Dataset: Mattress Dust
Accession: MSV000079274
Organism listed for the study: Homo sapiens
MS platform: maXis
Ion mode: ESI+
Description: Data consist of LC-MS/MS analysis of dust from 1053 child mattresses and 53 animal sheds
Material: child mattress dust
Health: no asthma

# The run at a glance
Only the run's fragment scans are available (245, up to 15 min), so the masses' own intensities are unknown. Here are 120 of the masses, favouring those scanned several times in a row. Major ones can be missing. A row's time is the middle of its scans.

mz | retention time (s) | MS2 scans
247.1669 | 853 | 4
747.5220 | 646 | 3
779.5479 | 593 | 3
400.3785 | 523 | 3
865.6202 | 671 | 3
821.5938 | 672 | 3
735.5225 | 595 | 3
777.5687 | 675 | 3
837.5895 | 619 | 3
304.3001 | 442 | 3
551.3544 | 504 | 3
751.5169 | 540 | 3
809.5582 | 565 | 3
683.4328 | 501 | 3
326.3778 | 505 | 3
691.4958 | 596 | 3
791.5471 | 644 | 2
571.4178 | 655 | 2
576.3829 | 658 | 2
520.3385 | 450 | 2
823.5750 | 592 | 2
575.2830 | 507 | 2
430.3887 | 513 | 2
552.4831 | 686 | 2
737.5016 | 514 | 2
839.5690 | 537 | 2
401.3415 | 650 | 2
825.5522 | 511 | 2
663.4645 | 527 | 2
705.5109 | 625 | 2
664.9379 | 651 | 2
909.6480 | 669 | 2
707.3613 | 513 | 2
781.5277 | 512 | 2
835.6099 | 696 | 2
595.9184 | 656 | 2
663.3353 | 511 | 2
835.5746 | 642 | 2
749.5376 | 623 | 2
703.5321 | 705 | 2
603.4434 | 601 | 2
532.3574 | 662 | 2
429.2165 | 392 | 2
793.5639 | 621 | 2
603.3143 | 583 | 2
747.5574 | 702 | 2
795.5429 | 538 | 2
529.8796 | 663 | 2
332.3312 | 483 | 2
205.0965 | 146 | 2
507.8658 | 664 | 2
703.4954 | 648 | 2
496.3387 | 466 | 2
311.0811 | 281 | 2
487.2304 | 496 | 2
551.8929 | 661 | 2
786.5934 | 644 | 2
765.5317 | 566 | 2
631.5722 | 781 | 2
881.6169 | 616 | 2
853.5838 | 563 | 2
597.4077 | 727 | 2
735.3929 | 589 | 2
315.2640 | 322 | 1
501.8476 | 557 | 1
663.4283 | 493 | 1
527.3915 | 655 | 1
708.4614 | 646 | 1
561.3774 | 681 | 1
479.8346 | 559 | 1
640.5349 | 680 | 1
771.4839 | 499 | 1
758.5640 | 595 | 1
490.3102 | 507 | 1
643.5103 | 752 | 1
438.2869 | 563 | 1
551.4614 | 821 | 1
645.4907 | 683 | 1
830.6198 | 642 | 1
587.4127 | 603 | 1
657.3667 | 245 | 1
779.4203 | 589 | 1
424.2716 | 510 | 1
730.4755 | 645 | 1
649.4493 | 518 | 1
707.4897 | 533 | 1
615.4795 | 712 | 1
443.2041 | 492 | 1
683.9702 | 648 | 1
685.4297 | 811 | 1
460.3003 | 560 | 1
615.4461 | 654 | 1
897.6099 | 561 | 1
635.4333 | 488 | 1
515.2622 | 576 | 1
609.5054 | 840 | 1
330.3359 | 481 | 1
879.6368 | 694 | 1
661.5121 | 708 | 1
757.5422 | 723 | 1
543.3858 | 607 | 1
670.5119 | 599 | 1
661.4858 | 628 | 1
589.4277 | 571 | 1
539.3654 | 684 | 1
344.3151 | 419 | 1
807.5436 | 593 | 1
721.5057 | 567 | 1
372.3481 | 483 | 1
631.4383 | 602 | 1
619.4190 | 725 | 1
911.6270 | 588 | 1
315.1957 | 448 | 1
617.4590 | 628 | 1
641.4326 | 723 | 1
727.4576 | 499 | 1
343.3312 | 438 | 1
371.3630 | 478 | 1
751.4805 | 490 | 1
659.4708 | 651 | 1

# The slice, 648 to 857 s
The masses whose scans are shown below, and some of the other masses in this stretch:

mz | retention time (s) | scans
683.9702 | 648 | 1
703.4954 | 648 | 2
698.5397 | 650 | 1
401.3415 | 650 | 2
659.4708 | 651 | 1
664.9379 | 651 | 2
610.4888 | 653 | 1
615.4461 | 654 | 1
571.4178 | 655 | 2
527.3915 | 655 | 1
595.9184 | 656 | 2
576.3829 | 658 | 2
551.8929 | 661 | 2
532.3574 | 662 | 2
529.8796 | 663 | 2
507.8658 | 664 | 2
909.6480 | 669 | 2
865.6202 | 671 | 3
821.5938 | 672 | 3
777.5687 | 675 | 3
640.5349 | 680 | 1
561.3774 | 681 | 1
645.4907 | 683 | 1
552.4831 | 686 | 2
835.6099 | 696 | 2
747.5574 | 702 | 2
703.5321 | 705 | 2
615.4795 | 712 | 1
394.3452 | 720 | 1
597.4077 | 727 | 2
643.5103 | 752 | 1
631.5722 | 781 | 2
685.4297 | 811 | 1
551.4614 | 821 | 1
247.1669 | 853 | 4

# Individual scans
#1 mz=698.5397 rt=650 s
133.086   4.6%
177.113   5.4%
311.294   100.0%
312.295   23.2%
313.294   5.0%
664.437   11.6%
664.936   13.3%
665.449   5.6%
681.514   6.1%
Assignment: Tentatively CCCCCCCCCCCCCCCCCC(=O)OCCOCCOCCOCCOCCOCCOCCOCCOCCO or a related isomer (C36H72O11, [M+NH4]+).
Peaks:
  133.086 C6H13O3+
  177.113 C8H17O4+
  311.294 C20H39O2+
  681.514 C36H73O11+ (loss of NH3)

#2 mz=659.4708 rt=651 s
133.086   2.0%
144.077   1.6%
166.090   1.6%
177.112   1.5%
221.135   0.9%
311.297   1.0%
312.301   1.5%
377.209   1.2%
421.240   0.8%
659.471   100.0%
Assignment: Tentatively CCCCCCCCCCCCCCCCCC(=O)OCCOCCOCCOCCOCCOCCOCCOCCO or a related isomer (C34H68O10, [M+Na]+). A better scan would help confirm this.
Peaks:
  311.297 C20H39O2+
  659.471 C34H68NaO10+ precursor

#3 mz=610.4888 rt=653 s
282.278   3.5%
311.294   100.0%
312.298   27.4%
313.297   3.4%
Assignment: Tentatively CCCCCCCCCCCCCCCCCC(=O)OCCOCCOCCOCCOCCOCCOCCO or a related isomer (C32H64O9, [M+NH4]+). Likely class: Fatty Acyls.
Peaks:
  311.294 C20H39O2+

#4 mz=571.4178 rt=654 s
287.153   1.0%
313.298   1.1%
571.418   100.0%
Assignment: Composition C30H60NaO8+; not identified further. This ion alone may not settle the call.

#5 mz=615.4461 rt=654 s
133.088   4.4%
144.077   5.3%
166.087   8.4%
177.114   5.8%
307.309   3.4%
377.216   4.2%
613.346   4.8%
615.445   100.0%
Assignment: Elutes with scan 3, and the two masses fit one molecule, C32H64O9, as [M+NH4]+ there and [M+Na]+ here. That would make the ion C32H64NaO9+.

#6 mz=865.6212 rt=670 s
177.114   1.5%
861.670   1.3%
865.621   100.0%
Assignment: Best ion formula, uncertain: C44H90NaO14+. This ion alone may not settle the call.
Peaks:
  177.114 C8H17O4+
  865.621 C44H90NaO14+ precursor

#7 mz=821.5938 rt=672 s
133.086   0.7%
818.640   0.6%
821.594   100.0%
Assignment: Ion C42H86NaO13+, likely [M+Na]+ of C42H86O13; structure open. A better scan would help confirm this.
Ranked candidates for C42H86O13 [M+Na]+:
  34% CCCCCCCCCCCCCCCCCCOCCOCCOCCOCCOCCOCCOCCOCCOCCOCCOCCOCCO
  7% CCCCCCCCCCCCOCC(C)OCC(C)OCC(C)OCC(C)OCC(C)OCC(C)OCCOCCOCCOCCOCCOCCO
  59% none of these
Peaks:
  133.086 C6H13O3+
  821.594 C42H86NaO13+ precursor

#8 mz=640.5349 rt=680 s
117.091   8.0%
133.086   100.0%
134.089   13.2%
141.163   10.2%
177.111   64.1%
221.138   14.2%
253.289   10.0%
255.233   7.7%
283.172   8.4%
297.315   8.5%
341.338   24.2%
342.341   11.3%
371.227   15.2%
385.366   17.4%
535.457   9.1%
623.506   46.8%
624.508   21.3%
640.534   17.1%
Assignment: Best ion formula, uncertain: C34H74NO9+.
Peaks:
  117.091 C6H13O2+
  141.163 C10H21+
  253.289 C18H37+
  255.233 C16H31O2+
  297.315 C20H41O+
  341.338 C22H45O2+
  371.227 C16H35O9+
  535.457 C30H63O7+
  623.506 C34H71O9+ (loss of NH3)
  640.534 C34H74NO9+ precursor

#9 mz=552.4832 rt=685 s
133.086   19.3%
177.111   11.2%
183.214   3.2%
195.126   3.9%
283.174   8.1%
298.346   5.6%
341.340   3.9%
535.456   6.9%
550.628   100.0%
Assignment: Ion C30H66NO7+, likely [M+NH4]+ of C30H62O7; structure open. Some main peaks are unassigned, so the spectrum may be mixed.

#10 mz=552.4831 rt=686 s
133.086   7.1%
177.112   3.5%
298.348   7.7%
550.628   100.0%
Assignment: Ion C30H66NO7+, likely [M+NH4]+ of C30H62O7; structure open. Some main peaks are unassigned, so the spectrum may be mixed.

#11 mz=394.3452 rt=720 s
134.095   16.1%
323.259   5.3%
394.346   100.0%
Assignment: Tentatively DODPA, CC(C)(C)CC(C)(C)c1ccc(Nc2ccc(C(C)(C)CC(C)(C)C)cc2)cc1 (C28H43N, [M+H]+). Likely class: Benzene and substituted derivatives.
Ranked candidates for C28H43N [M+H]+:
  53% DODPA, CC(C)(C)CC(C)(C)c1ccc(Nc2ccc(C(C)(C)CC(C)(C)C)cc2)cc1
  8% CCCCCC(C)(C)c1ccc(Nc2ccc(C(C)(C)CCCCC)cc2)cc1
  6% CCC(C)(C)C(C)(C)c1ccc(Nc2ccc(C(C)(C)C(C)(C)CC)cc2)cc1
  33% none of these
Peaks:
  134.095 C9H12N+
  394.346 C28H44N+ precursor

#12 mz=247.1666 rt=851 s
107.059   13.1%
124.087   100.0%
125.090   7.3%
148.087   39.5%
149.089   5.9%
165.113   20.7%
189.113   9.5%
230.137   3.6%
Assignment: Best ion formula, uncertain: C12H19N6+.
Peaks:
  107.059 C6H7N2+
  124.087 C6H10N3+
  148.087 C8H10N3+ (loss of C4H9N3)
  165.113 C8H13N4+ (loss of C4H6N2)
  189.113 C10H13N4+ (loss of C2H6N2)

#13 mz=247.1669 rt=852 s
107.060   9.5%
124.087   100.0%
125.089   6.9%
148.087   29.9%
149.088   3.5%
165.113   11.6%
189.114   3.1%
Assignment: Best ion formula, uncertain: C12H19N6+.
Peaks:
  107.060 C6H7N2+
  124.087 C6H10N3+
  148.087 C8H10N3+ (loss of C4H9N3)
  165.113 C8H13N4+ (loss of C4H6N2)

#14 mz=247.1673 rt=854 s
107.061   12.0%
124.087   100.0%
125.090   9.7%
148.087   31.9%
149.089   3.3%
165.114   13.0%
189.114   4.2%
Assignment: Best ion formula, uncertain: C12H19N6+.
Peaks:
  107.061 C6H7N2+
  124.087 C6H10N3+
  148.087 C8H10N3+ (loss of C4H9N3)
  165.114 C8H13N4+ (loss of C4H6N2)
  189.114 C10H13N4+ (loss of C2H6N2)

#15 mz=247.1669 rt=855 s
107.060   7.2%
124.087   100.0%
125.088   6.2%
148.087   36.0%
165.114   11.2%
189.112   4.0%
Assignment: Best ion formula, uncertain: C12H19N6+.
Peaks:
  107.060 C6H7N2+
  124.087 C6H10N3+
  148.087 C8H10N3+ (loss of C4H9N3)
  165.114 C8H13N4+ (loss of C4H6N2)
  189.112 C10H13N4+ (loss of C2H6N2)

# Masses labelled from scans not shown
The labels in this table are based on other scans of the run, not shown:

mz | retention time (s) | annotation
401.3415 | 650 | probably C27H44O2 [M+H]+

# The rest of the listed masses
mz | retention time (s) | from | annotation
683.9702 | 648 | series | probably an ethoxylated polymer, one of a series with steps of C2H4O
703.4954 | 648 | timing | probably [M+Na]+ of the molecule that gives 698.5397 (C36H72O11), usually a lab contaminant
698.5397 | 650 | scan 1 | tentatively CCCCCCCCCCCCCCCCCC(=O)OCCOCCOCCOCCOCCOCCOCCOCCOCCO or an isomer, C36H72O11 [M+NH4]+, usually a lab contaminant
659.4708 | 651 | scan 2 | tentatively CCCCCCCCCCCCCCCCCC(=O)OCCOCCOCCOCCOCCOCCOCCOCCO or an isomer, C34H68O10 [M+Na]+, usually a lab contaminant
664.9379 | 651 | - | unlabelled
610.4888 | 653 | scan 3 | tentatively CCCCCCCCCCCCCCCCCC(=O)OCCOCCOCCOCCOCCOCCOCCO or an isomer, C32H64O9 [M+NH4]+, usually a lab contaminant
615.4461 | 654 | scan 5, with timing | probably [M+Na]+ of the molecule that gives 610.4888 (tentatively CCCCCCCCCCCCCCCCCC(=O)OCCOCCOCCOCCOCCOCCOCCO or an isomer), usually a lab contaminant
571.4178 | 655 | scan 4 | probably C30H60NaO8+, in a PEG-type series, so probably a contaminant
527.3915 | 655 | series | probably an ethoxylated polymer, one of a series with steps of C2H4O
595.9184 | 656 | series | probably an ethoxylated polymer, one of a series with steps of C2H4O
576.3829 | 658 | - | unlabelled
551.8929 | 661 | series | probably an ethoxylated polymer, one of a series with steps of C2H4O
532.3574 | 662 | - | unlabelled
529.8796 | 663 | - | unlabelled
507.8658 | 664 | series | probably an ethoxylated polymer, one of a series with steps of C2H4O
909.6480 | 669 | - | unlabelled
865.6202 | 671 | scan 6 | tentatively C44H90NaO14+
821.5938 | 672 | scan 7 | probably C42H86O13 [M+Na]+
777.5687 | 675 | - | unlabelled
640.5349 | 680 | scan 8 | tentatively C34H74NO9+
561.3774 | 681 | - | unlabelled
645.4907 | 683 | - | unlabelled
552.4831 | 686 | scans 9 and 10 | probably C30H62O7 [M+NH4]+ (the spectrum may be mixed)
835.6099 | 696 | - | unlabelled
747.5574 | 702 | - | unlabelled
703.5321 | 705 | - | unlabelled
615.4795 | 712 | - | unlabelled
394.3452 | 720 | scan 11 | tentatively DODPA, C28H43N [M+H]+, usually a lab contaminant
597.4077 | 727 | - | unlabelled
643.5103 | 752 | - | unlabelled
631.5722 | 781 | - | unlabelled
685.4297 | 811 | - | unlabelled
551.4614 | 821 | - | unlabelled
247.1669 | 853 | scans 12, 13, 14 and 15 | tentatively C12H19N6+

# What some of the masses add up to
- At 650 s, 2 masses probably come from one molecule, tentatively CCCCCCCCCCCCCCCCCC(=O)OCCOCCOCCOCCOCCOCCOCCOCCOCCO or an isomer (C36H72O11), usually a lab contaminant: 698.5397 [M+NH4]+ and 703.4954 [M+Na]+.
- At 653 s, 2 masses probably come from one molecule, tentatively CCCCCCCCCCCCCCCCCC(=O)OCCOCCOCCOCCOCCOCCOCCO or an isomer (C32H64O9), usually a lab contaminant: 610.4888 [M+NH4]+ and 615.4461 [M+Na]+.